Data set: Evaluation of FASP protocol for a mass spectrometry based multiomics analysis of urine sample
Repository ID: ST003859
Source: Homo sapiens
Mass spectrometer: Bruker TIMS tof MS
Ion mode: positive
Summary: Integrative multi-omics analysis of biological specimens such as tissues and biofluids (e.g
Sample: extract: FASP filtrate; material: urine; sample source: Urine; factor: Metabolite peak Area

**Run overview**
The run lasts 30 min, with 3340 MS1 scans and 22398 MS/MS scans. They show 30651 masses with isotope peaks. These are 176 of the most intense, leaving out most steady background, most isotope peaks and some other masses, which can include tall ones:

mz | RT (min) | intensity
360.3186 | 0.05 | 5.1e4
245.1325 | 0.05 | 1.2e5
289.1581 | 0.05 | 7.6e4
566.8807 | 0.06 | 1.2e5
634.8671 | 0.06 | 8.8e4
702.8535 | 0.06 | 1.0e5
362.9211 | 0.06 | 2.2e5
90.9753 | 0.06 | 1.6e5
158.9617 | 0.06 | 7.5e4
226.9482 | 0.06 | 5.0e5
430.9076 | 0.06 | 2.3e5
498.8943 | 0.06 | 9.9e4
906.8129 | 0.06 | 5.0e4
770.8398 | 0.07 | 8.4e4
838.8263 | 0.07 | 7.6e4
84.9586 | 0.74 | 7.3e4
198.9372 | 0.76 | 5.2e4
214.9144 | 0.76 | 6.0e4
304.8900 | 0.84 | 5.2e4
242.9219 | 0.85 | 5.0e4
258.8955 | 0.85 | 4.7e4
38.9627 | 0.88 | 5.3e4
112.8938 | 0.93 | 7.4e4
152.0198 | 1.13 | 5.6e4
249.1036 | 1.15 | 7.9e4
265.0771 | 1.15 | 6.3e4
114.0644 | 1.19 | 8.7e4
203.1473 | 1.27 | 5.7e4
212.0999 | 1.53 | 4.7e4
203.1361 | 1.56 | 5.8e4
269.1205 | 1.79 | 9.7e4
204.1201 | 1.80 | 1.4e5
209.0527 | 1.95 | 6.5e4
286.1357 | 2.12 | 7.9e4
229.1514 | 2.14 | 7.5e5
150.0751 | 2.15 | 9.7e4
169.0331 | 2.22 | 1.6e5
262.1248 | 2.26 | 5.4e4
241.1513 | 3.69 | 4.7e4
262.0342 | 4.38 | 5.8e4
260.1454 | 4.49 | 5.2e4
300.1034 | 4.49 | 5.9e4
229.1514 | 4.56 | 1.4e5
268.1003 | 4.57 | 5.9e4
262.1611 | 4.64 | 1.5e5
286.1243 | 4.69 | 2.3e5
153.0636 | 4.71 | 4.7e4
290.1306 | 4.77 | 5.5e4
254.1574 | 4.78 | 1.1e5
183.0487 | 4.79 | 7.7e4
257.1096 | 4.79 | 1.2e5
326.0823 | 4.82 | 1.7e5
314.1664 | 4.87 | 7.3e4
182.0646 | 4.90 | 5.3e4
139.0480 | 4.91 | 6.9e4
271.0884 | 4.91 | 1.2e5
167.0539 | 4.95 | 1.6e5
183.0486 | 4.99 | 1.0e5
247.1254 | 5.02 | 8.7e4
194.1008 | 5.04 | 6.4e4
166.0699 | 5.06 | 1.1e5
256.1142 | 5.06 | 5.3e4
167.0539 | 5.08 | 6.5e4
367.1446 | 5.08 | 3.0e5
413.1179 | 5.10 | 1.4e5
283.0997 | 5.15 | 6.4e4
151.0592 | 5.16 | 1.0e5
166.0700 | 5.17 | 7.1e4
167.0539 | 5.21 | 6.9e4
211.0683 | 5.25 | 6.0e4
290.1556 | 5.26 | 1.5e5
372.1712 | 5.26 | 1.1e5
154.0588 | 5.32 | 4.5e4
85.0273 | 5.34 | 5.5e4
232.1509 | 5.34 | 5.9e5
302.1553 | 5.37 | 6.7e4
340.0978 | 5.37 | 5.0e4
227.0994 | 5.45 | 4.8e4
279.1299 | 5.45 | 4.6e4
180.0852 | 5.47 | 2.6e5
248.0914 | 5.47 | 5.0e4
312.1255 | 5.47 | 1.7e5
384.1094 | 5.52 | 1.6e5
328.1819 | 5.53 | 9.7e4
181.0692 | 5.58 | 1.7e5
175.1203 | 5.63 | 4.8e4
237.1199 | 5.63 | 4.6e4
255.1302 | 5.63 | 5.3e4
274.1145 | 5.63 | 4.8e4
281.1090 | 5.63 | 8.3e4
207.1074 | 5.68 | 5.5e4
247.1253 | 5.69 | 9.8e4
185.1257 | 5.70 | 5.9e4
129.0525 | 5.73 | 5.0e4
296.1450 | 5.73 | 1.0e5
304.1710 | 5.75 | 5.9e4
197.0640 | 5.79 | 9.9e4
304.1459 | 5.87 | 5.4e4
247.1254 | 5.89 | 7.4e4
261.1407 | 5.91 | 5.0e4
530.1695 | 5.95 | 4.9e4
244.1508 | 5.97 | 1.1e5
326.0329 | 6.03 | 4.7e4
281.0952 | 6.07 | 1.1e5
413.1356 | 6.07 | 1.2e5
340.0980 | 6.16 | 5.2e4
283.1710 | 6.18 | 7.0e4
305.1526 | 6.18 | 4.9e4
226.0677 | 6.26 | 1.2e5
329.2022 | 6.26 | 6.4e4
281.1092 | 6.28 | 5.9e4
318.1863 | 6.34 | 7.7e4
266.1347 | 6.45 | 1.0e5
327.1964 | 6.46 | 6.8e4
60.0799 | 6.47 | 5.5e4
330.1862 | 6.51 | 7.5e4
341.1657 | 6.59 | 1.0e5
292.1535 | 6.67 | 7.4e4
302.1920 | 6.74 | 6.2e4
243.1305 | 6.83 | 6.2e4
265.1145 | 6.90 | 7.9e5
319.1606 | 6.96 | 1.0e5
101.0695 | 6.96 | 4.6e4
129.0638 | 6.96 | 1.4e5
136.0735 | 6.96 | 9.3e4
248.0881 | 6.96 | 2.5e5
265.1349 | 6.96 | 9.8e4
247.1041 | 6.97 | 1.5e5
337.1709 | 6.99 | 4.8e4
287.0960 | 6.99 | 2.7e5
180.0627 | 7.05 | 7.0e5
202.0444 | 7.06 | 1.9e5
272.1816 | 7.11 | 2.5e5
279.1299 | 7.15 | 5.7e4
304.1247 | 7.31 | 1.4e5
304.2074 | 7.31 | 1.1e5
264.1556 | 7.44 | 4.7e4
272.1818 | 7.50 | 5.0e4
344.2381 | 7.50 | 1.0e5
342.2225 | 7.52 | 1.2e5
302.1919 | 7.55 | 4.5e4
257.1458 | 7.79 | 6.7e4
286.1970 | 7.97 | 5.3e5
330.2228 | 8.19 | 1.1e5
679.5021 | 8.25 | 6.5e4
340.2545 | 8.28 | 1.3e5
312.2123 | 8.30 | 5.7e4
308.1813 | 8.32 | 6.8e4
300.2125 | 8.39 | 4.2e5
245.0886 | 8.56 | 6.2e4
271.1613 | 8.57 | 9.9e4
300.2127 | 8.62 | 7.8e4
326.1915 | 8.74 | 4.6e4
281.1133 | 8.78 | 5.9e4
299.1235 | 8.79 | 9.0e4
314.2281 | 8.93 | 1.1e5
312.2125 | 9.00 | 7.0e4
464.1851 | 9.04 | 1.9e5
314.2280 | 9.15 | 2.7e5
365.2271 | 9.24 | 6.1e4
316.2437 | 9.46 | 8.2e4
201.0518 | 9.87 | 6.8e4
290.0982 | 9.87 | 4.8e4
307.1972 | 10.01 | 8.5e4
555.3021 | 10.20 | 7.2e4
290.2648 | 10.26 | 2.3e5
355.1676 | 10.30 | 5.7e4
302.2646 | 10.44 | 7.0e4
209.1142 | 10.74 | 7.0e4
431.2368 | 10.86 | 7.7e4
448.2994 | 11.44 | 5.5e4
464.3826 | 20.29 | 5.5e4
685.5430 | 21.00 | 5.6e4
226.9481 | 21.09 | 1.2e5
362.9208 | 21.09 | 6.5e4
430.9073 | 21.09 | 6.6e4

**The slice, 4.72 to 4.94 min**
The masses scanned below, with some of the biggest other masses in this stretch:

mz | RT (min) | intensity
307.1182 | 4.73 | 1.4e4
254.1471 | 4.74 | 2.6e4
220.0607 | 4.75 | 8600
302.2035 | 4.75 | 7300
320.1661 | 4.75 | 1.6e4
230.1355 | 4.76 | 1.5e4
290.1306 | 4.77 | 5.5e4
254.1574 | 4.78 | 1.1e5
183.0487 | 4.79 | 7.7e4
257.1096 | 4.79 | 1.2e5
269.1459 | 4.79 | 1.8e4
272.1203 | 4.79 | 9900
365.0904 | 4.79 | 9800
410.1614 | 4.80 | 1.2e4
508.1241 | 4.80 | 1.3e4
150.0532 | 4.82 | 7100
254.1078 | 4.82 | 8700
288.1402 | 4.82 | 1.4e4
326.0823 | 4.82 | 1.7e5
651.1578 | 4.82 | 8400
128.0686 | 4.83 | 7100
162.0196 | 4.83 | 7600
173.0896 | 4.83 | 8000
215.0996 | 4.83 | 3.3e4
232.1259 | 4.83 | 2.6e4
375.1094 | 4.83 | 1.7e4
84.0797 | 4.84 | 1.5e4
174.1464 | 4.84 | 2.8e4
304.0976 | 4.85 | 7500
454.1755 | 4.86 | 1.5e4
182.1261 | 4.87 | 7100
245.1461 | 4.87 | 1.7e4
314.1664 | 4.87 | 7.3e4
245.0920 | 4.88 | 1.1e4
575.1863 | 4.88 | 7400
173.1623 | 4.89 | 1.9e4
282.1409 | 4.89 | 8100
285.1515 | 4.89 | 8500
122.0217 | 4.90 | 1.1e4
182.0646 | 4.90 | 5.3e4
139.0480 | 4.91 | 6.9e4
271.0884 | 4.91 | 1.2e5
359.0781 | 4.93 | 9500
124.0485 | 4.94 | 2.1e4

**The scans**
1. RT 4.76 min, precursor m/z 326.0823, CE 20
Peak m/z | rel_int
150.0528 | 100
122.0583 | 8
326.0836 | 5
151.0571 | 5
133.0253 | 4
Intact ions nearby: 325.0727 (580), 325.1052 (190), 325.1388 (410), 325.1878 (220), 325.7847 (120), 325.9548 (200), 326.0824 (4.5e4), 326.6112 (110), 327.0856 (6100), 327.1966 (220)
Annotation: C14H16NO8+; most likely C14H15NO8 as [M+H]+. No structure assigned. Estimated probability 0.91. Class: Organooxygen compounds.
Fragment ions: m/z 122.0583 C7H8NO+; m/z 150.0528 C8H8NO2+; m/z 326.0836 precursor

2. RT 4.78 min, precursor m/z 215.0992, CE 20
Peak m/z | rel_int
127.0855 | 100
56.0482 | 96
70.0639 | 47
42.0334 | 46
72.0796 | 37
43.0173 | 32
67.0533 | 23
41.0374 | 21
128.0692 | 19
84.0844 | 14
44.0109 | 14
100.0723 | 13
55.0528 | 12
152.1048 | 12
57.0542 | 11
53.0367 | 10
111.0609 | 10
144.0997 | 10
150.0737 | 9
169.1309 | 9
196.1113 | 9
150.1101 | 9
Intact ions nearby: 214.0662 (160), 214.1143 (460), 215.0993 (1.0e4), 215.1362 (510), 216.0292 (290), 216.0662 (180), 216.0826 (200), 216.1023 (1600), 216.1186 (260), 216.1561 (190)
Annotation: Ion formula C9H15N2O4+; adduct and structure open. Estimated probability 0.99. Class: Carboxylic acids and derivatives.
Fragment ions: m/z 41.0374 C3H5+; m/z 42.0334 C2H4N+; m/z 43.0173 C2H3O+; m/z 53.0367 C4H5+; m/z 55.0528 C4H7+; m/z 56.0482 C3H6N+; m/z 67.0533 C5H7+; m/z 70.0639 C4H8N+; m/z 72.0796 C4H10N+; m/z 127.0855 C6H11N2O+ (loss of C3H4O3); m/z 128.0692 C6H10NO2+ (loss of C3H5NO2); m/z 144.0997 C7H14NO2+ (loss of C2HNO2); m/z 150.0737 C5H12NO4+ (loss of C4H3N)

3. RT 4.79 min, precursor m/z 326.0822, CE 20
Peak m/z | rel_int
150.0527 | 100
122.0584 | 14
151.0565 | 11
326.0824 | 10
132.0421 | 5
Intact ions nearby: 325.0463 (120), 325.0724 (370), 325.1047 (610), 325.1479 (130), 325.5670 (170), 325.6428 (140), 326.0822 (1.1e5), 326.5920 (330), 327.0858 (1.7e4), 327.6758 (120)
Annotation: C14H16NO8+; most likely C14H15NO8 as [M+H]+. No structure assigned. Estimated probability 0.93. Class: Organooxygen compounds.
Fragment ions: m/z 122.0584 C7H8NO+; m/z 132.0421 C8H6NO+; m/z 150.0527 C8H8NO2+; m/z 326.0824 precursor

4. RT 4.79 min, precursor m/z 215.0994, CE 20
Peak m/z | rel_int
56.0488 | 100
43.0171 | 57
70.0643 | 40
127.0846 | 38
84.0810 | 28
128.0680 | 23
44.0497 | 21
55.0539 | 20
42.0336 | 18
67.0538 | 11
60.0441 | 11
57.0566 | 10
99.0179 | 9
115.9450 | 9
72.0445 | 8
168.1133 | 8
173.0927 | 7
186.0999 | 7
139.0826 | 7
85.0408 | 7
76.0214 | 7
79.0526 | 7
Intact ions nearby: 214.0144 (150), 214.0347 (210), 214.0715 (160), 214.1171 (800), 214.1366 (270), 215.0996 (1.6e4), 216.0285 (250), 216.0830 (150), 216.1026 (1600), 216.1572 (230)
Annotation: Ion formula C9H15N2O4+; adduct and structure open. Estimated probability 0.99. Class: Carboxylic acids and derivatives.
Fragment ions: m/z 42.0336 C2H4N+; m/z 43.0171 C2H3O+; m/z 44.0497 C2H6N+; m/z 55.0539 C4H7+; m/z 56.0488 C3H6N+; m/z 60.0441 C2H6NO+; m/z 67.0538 C5H7+; m/z 70.0643 C4H8N+; m/z 72.0445 C3H6NO+; m/z 79.0526 C6H7+; m/z 84.0810 C5H10N+; m/z 85.0408 C3H5N2O+; m/z 99.0179 C3H3N2O2+; m/z 127.0846 C6H11N2O+ (loss of C3H4O3); m/z 173.0927 C7H13N2O3+ (loss of C2H2O)

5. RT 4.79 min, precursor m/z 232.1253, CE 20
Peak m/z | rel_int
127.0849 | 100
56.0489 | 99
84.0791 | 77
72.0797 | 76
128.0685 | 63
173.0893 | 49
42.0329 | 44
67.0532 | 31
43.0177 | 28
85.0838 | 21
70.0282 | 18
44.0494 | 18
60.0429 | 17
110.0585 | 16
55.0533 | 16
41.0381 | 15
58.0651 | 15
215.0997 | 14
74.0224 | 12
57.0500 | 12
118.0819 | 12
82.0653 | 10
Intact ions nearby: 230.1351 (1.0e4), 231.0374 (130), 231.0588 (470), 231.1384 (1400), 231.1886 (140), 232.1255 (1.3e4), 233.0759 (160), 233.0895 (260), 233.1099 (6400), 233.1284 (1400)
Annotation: Tentatively N-acetylhomocitrulline, CC(=O)NC(CCCCNC(N)=O)C(=O)O or a related isomer (C9H17N3O4, [M+H]+). Estimated probability 0.51. Class: Carboxylic acids and derivatives.
Ranked candidates for C9H17N3O4 [M+H]+: N-acetylhomocitrulline, CC(=O)NC(CCCCNC(N)=O)C(=O)O (41%); CC(=O)NC(=O)NCCCCC(N)C(=O)O (in silico) (4%); not listed (55%)
Fragment ions: m/z 41.0381 C3H5+; m/z 42.0329 C2H4N+; m/z 43.0177 C2H3O+; m/z 44.0494 C2H6N+; m/z 55.0533 C4H7+; m/z 56.0489 C3H6N+; m/z 58.0651 C3H8N+; m/z 60.0429 C2H6NO+; m/z 67.0532 C5H7+; m/z 70.0282 C3H4NO+; m/z 72.0797 C4H10N+; m/z 74.0224 C2H4NO2+; m/z 82.0653 C5H8N+; m/z 84.0791 C5H10N+; m/z 110.0585 C6H8NO+; m/z 127.0849 C6H11N2O+; m/z 128.0685 C6H10NO2+; m/z 173.0893 C7H13N2O3+ (loss of C2H5NO); m/z 215.0997 C9H15N2O4+ (loss of NH3)

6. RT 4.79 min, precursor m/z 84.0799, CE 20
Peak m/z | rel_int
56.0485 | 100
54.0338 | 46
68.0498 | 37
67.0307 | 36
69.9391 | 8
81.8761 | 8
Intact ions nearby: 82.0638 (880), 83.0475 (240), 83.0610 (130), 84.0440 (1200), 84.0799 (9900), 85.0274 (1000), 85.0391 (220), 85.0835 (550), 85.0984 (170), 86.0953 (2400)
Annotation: Comes out with scan 5, whose fragments include this mass, so it may be a piece broken off in the ion source. From this scan alone: Ion formula C5H10N+; adduct and structure open. Possibly formed in the source. Estimated probability 0.99.
Fragment ions: m/z 54.0338 C3H4N+ (loss of C2H6); m/z 56.0485 C3H6N+ (loss of C2H4); m/z 68.0498 C4H6N+ (loss of CH4)

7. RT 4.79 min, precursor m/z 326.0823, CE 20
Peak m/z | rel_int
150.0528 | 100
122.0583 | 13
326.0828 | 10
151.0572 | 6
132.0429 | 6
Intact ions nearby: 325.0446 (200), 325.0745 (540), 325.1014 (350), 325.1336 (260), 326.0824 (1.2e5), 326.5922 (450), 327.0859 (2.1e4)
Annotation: C14H16NO8+; most likely C14H15NO8 as [M+H]+. No structure assigned. Estimated probability 0.93. Class: Organooxygen compounds.
Fragment ions: m/z 122.0583 C7H8NO+; m/z 132.0429 C8H6NO+; m/z 150.0528 C8H8NO2+; m/z 326.0828 precursor

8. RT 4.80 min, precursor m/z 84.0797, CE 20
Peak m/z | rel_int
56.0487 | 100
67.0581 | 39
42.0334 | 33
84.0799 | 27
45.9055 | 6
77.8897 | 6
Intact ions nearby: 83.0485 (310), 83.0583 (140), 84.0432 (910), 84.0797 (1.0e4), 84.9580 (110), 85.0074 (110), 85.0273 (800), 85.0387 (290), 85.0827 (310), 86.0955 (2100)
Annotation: Appears at about the same time as scan 5, whose fragments include this mass, so it may be a piece broken off in the ion source. Going by this scan only: Ion formula C5H10N+; adduct and structure open. Possibly formed in the source. Estimated probability 1.00.
Fragment ions: m/z 42.0334 C2H4N+ (loss of C3H6); m/z 56.0487 C3H6N+ (loss of C2H4); m/z 84.0799 precursor

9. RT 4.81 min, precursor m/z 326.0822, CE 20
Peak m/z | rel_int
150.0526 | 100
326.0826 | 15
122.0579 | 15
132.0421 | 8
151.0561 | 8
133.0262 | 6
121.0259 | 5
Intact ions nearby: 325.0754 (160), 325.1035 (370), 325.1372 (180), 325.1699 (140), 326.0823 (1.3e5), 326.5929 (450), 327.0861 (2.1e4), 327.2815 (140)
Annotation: C14H16NO8+; most likely C14H15NO8 as [M+H]+. No structure assigned. Estimated probability 0.93. Class: Organooxygen compounds.
Fragment ions: m/z 121.0259 C7H5O2+; m/z 122.0579 C7H8NO+; m/z 132.0421 C8H6NO+; m/z 133.0262 C8H5O2+; m/z 150.0526 C8H8NO2+; m/z 326.0826 precursor

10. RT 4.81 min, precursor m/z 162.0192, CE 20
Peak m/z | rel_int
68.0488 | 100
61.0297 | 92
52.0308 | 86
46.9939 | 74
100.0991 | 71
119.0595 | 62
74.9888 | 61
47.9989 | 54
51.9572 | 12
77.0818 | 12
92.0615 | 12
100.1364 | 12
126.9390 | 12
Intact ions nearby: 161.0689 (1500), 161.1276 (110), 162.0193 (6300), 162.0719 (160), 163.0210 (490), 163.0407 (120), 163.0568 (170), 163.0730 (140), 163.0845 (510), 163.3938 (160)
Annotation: Tentative formulas, best first: C5H8NO3S+ 0.59. Under C5H8NO3S+: fragments: 74.9888 C2H3OS+, 68.0488 C4H6N+, 61.0297 C2H5O2+, 46.9939 CH3S+. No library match.

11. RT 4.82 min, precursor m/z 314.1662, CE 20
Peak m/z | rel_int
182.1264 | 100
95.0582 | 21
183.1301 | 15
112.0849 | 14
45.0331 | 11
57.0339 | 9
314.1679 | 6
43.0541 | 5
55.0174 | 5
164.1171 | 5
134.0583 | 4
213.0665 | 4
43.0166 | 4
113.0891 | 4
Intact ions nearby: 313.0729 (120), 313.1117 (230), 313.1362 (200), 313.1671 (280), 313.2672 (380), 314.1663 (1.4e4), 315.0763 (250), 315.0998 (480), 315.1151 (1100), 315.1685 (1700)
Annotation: C14H24N3O5+; most likely C14H23N3O5 as [M+H]+. No structure assigned. Estimated probability 0.91.
Fragment ions: m/z 43.0166 C2H3O+; m/z 43.0541 C3H7+; m/z 45.0331 C2H5O+; m/z 55.0174 C3H3O+; m/z 57.0339 C3H5O+; m/z 95.0582 C5H7N2+; m/z 112.0849 C5H10N3+; m/z 134.0583 C8H8NO+; m/z 164.1171 C9H14N3+; m/z 182.1264 C9H16N3O+; m/z 314.1679 precursor

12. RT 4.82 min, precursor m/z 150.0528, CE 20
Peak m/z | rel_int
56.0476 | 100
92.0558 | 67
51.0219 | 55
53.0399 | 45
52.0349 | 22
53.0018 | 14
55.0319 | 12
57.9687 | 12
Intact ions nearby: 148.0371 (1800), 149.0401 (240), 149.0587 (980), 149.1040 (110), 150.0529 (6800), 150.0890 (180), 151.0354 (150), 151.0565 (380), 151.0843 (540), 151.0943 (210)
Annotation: Comes out with scan 1, which has this ion among its fragments, so it may be a piece broken off in the ion source. Going by this scan only: Ion formula C6H9NNaO2+; adduct and structure open. This ion alone may not settle the call. Estimated probability 0.93.
Fragment ions: m/z 53.0018 C3HO+ (loss of C3H8NNaO); m/z 53.0399 C4H5+ (loss of C2H4NNaO2); m/z 56.0476 C3H6N+ (loss of C3H3NaO2)

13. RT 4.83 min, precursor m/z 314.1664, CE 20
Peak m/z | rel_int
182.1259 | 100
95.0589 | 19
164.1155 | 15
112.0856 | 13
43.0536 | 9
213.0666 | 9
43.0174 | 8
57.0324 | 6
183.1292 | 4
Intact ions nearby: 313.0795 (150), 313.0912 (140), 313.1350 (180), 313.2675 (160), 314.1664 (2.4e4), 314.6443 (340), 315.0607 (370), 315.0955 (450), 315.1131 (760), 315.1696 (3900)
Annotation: C14H24N3O5+; most likely C14H23N3O5 as [M+H]+. No structure assigned. Estimated probability 0.92.
Fragment ions: m/z 43.0174 C2H3O+; m/z 43.0536 C3H7+; m/z 57.0324 C3H5O+; m/z 95.0589 C5H7N2+; m/z 112.0856 C5H10N3+; m/z 182.1259 C9H16N3O+

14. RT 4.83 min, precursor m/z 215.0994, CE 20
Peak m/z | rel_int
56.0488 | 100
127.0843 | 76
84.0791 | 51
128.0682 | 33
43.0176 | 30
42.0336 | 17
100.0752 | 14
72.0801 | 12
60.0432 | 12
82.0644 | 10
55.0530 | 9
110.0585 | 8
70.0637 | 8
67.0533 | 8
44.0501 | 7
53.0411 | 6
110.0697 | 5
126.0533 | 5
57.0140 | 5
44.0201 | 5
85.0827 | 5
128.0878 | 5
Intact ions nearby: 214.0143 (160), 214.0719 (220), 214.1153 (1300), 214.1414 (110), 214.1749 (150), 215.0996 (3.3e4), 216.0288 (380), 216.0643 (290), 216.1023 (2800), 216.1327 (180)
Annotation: Comes out with scan 5, and the two masses fit one molecule, C9H17N3O4, as [M+H]+ there and [M+H-NH3]+ here. So this ion is probably C9H15N2O4+.
Fragment ions: m/z 42.0336 C2H4N+; m/z 43.0176 C2H3O+; m/z 44.0501 C2H6N+; m/z 55.0530 C4H7+; m/z 56.0488 C3H6N+; m/z 60.0432 C2H6NO+; m/z 67.0533 C5H7+; m/z 70.0637 C4H8N+; m/z 72.0801 C4H10N+; m/z 82.0644 C5H8N+; m/z 84.0791 C5H10N+; m/z 100.0752 C5H10NO+; m/z 110.0585 C6H8NO+; m/z 126.0533 C6H8NO2+ (loss of C3H7NO2); m/z 127.0843 C6H11N2O+ (loss of C3H4O3); m/z 128.0682 C6H10NO2+ (loss of C3H5NO2)

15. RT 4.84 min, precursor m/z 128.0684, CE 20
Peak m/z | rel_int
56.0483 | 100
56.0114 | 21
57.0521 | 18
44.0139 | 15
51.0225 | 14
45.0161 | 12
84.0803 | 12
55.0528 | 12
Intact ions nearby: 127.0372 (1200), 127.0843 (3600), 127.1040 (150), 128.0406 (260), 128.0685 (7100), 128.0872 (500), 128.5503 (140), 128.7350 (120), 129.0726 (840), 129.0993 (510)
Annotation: Appears at about the same time as scan 5, which has this ion among its fragments, so it may be a piece broken off in the ion source. Going by this scan only: Ion formula C6H10NO2+; adduct and structure open. Possibly formed in the source. Estimated probability 1.00.
Fragment ions: m/z 44.0139 CH2NO+ (loss of C5H8O); m/z 51.0225 C4H3+ (loss of C2H7NO2); m/z 55.0528 C4H7+ (loss of C2H3NO2); m/z 56.0114 C2H2NO+ (loss of C4H8O); m/z 56.0483 C3H6N+ (loss of C3H4O2); m/z 84.0803 C5H10N+ (loss of CO2)

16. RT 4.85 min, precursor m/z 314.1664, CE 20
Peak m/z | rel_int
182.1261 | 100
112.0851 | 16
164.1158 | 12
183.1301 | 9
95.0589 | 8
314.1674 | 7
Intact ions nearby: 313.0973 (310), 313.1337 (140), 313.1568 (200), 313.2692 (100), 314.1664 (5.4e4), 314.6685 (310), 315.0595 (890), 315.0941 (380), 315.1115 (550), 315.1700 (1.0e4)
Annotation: C14H24N3O5+; most likely C14H23N3O5 as [M+H]+. No structure assigned. Estimated probability 0.97.
Fragment ions: m/z 95.0589 C5H7N2+; m/z 112.0851 C5H10N3+; m/z 164.1158 C9H14N3+; m/z 182.1261 C9H16N3O+; m/z 314.1674 precursor

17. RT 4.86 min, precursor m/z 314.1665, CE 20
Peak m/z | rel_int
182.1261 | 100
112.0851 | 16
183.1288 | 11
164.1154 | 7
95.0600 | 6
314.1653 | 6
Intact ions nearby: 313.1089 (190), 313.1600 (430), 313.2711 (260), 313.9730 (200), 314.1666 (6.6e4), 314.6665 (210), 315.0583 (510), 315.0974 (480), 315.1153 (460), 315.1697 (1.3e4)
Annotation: C14H24N3O5+; most likely C14H23N3O5 as [M+H]+. No structure assigned. Estimated probability 0.96.
Fragment ions: m/z 95.0600 C5H7N2+; m/z 112.0851 C5H10N3+; m/z 182.1261 C9H16N3O+

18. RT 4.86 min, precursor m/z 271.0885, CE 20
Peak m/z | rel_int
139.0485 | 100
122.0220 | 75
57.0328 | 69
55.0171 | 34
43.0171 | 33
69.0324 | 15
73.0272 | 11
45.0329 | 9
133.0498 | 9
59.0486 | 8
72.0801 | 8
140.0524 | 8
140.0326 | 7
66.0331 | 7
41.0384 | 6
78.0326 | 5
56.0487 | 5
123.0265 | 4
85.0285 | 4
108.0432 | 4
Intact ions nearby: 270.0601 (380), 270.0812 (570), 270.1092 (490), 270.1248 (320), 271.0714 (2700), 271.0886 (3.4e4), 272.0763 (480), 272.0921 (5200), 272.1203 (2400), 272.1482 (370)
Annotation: C11H15N2O6+; most likely C11H14N2O6 as [M+H]+. No structure assigned. Estimated probability 0.91.
Fragment ions: m/z 41.0384 C3H5+; m/z 43.0171 C2H3O+; m/z 45.0329 C2H5O+; m/z 55.0171 C3H3O+; m/z 56.0487 C3H6N+; m/z 57.0328 C3H5O+; m/z 59.0486 C3H7O+; m/z 66.0331 C4H4N+; m/z 69.0324 C4H5O+; m/z 72.0801 C4H10N+; m/z 73.0272 C3H5O2+; m/z 78.0326 C5H4N+; m/z 85.0285 C4H5O2+; m/z 108.0432 C6H6NO+; m/z 122.0220 C6H4NO2+; m/z 133.0498 C5H9O4+; m/z 139.0485 C6H7N2O2+; m/z 140.0326 C6H6NO3+

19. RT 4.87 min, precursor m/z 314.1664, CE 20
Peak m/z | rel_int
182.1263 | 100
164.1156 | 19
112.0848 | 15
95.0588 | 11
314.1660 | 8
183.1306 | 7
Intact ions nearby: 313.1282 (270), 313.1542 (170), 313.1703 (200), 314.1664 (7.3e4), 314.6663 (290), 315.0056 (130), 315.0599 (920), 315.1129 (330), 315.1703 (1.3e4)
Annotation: C14H24N3O5+; most likely C14H23N3O5 as [M+H]+. No structure assigned. Estimated probability 0.96.
Fragment ions: m/z 95.0588 C5H7N2+; m/z 112.0848 C5H10N3+; m/z 164.1156 C9H14N3+; m/z 182.1263 C9H16N3O+; m/z 314.1660 precursor

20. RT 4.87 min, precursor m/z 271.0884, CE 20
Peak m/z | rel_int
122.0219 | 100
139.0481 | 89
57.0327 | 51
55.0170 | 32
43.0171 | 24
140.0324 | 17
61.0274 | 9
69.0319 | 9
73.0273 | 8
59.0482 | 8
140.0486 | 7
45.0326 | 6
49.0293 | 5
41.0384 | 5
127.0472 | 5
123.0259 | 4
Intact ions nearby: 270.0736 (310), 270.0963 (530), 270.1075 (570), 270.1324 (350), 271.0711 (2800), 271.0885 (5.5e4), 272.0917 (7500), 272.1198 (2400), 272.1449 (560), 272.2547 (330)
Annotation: C11H15N2O6+; most likely C11H14N2O6 as [M+H]+. No structure assigned. Estimated probability 0.91.
Fragment ions: m/z 41.0384 C3H5+; m/z 43.0171 C2H3O+; m/z 45.0326 C2H5O+; m/z 49.0293 CH5O2+; m/z 55.0170 C3H3O+; m/z 57.0327 C3H5O+; m/z 59.0482 C3H7O+; m/z 61.0274 C2H5O2+; m/z 69.0319 C4H5O+; m/z 73.0273 C3H5O2+; m/z 122.0219 C6H4NO2+; m/z 139.0481 C6H7N2O2+; m/z 140.0324 C6H6NO3+

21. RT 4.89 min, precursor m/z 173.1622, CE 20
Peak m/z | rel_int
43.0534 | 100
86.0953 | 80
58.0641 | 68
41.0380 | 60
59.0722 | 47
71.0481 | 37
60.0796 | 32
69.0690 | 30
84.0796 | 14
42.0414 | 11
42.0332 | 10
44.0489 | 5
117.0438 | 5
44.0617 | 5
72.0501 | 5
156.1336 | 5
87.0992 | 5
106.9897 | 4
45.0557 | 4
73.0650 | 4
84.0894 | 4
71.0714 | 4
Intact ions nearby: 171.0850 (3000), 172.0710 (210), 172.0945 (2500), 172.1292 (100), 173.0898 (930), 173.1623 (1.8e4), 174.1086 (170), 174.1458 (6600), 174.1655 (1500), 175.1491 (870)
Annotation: Ion formula C9H21N2O+; adduct and structure open. Estimated probability 0.98.
Fragment ions: m/z 41.0380 C3H5+; m/z 42.0332 C2H4N+; m/z 43.0534 C3H7+; m/z 44.0489 C2H6N+; m/z 58.0641 C3H8N+; m/z 60.0796 C3H10N+; m/z 69.0690 C5H9+; m/z 71.0481 C4H7O+; m/z 73.0650 C4H9O+; m/z 84.0796 C5H10N+ (loss of C4H11NO); m/z 86.0953 C5H12N+ (loss of C4H9NO)

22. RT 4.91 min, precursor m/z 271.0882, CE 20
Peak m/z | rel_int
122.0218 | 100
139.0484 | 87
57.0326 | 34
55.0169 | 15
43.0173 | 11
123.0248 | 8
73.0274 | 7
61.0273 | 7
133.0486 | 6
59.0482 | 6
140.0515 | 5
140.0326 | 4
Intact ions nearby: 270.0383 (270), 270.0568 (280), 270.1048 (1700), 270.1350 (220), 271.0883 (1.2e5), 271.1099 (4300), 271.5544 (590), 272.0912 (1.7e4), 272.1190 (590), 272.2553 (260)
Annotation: C11H15N2O6+; most likely C11H14N2O6 as [M+H]+. No structure assigned. Estimated probability 0.73.
Ranked candidates for C11H14N2O6 [M+H]+: 1 Beta-ribofuranosylpyridin-4-one 3-carboxamide, NC(=O)c1cn(C2OC(CO)C(O)C2O)ccc1=O (12%); not listed (88%)
Fragment ions: m/z 43.0173 C2H3O+; m/z 55.0169 C3H3O+; m/z 57.0326 C3H5O+; m/z 59.0482 C3H7O+; m/z 61.0273 C2H5O2+; m/z 73.0274 C3H5O2+; m/z 122.0218 C6H4NO2+; m/z 133.0486 C5H9O4+; m/z 139.0484 C6H7N2O2+; m/z 140.0326 C6H6NO3+

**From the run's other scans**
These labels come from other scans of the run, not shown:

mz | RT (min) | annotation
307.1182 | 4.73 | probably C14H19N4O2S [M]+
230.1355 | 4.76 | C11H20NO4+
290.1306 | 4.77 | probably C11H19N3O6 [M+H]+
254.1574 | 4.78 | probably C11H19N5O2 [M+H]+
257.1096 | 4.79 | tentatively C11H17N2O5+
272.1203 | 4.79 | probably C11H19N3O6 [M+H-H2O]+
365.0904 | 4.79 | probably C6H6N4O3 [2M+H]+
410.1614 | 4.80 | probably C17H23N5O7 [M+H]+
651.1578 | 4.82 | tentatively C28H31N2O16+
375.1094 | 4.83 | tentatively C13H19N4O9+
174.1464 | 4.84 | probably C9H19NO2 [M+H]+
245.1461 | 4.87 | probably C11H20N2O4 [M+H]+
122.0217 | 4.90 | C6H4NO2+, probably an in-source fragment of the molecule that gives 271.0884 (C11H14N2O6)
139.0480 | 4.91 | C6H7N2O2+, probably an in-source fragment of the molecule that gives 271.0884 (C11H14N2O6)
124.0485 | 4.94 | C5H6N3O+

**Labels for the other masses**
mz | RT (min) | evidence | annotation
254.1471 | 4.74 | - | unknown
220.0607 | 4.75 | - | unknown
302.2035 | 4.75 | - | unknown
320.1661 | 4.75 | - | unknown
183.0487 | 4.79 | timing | probably [M+H]+ of the molecule that gives 365.0904 (C6H6N4O3)
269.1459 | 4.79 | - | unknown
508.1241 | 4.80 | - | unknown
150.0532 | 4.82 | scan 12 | probably C6H9NNaO2+
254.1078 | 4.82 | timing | probably [M+Na]+ of the molecule that gives 232.1259 (tentatively N-acetylhomocitrulline or an isomer)
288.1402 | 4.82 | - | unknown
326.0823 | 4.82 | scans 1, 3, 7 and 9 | probably C14H15NO8 [M+H]+
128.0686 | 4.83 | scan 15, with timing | C6H10NO2+, probably an in-source fragment of the molecule that gives 232.1259 (tentatively N-acetylhomocitrulline or an isomer)
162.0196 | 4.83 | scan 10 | unknown
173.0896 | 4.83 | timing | probably an in-source fragment of the molecule that gives 232.1259 (tentatively N-acetylhomocitrulline or an isomer)
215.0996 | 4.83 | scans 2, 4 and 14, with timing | probably [M+H-NH3]+ of the molecule that gives 232.1259 (tentatively N-acetylhomocitrulline or an isomer)
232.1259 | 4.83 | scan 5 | tentatively N-acetylhomocitrulline or an isomer, C9H17N3O4 [M+H]+
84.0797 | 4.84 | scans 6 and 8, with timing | C5H10N+, probably an in-source fragment of the molecule that gives 232.1259 (tentatively N-acetylhomocitrulline or an isomer)
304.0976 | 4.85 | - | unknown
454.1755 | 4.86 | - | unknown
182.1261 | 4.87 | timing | probably an in-source fragment of the molecule that gives 314.1664 (C14H23N3O5)
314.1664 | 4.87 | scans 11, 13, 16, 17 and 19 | probably C14H23N3O5 [M+H]+
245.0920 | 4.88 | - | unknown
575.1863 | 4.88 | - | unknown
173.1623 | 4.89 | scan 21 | C9H21N2O+
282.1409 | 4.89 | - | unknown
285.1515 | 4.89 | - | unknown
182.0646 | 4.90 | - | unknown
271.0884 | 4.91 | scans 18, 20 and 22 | probably C11H14N2O6 [M+H]+
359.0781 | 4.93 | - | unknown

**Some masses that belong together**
- At 4.79 min, 2 masses probably come from one molecule, C6H6N4O3: 365.0904 [2M+H]+ and 183.0487 [M+H]+.
- At 4.83 min, 6 masses probably come from one molecule, tentatively N-acetylhomocitrulline or an isomer (C9H17N3O4): 232.1259 [M+H]+, 254.1078 [M+Na]+, 215.0996 [M+H-NH3]+, 84.0797 fragment, 128.0686 fragment and 173.0896 fragment.
- At 4.87 min, 2 masses probably come from one molecule, C14H23N3O5: 314.1664 [M+H]+ and 182.1261 fragment.
- At 4.91 min, 3 masses probably come from one molecule, C11H14N2O6: 271.0884 [M+H]+, 122.0217 fragment and 139.0480 fragment.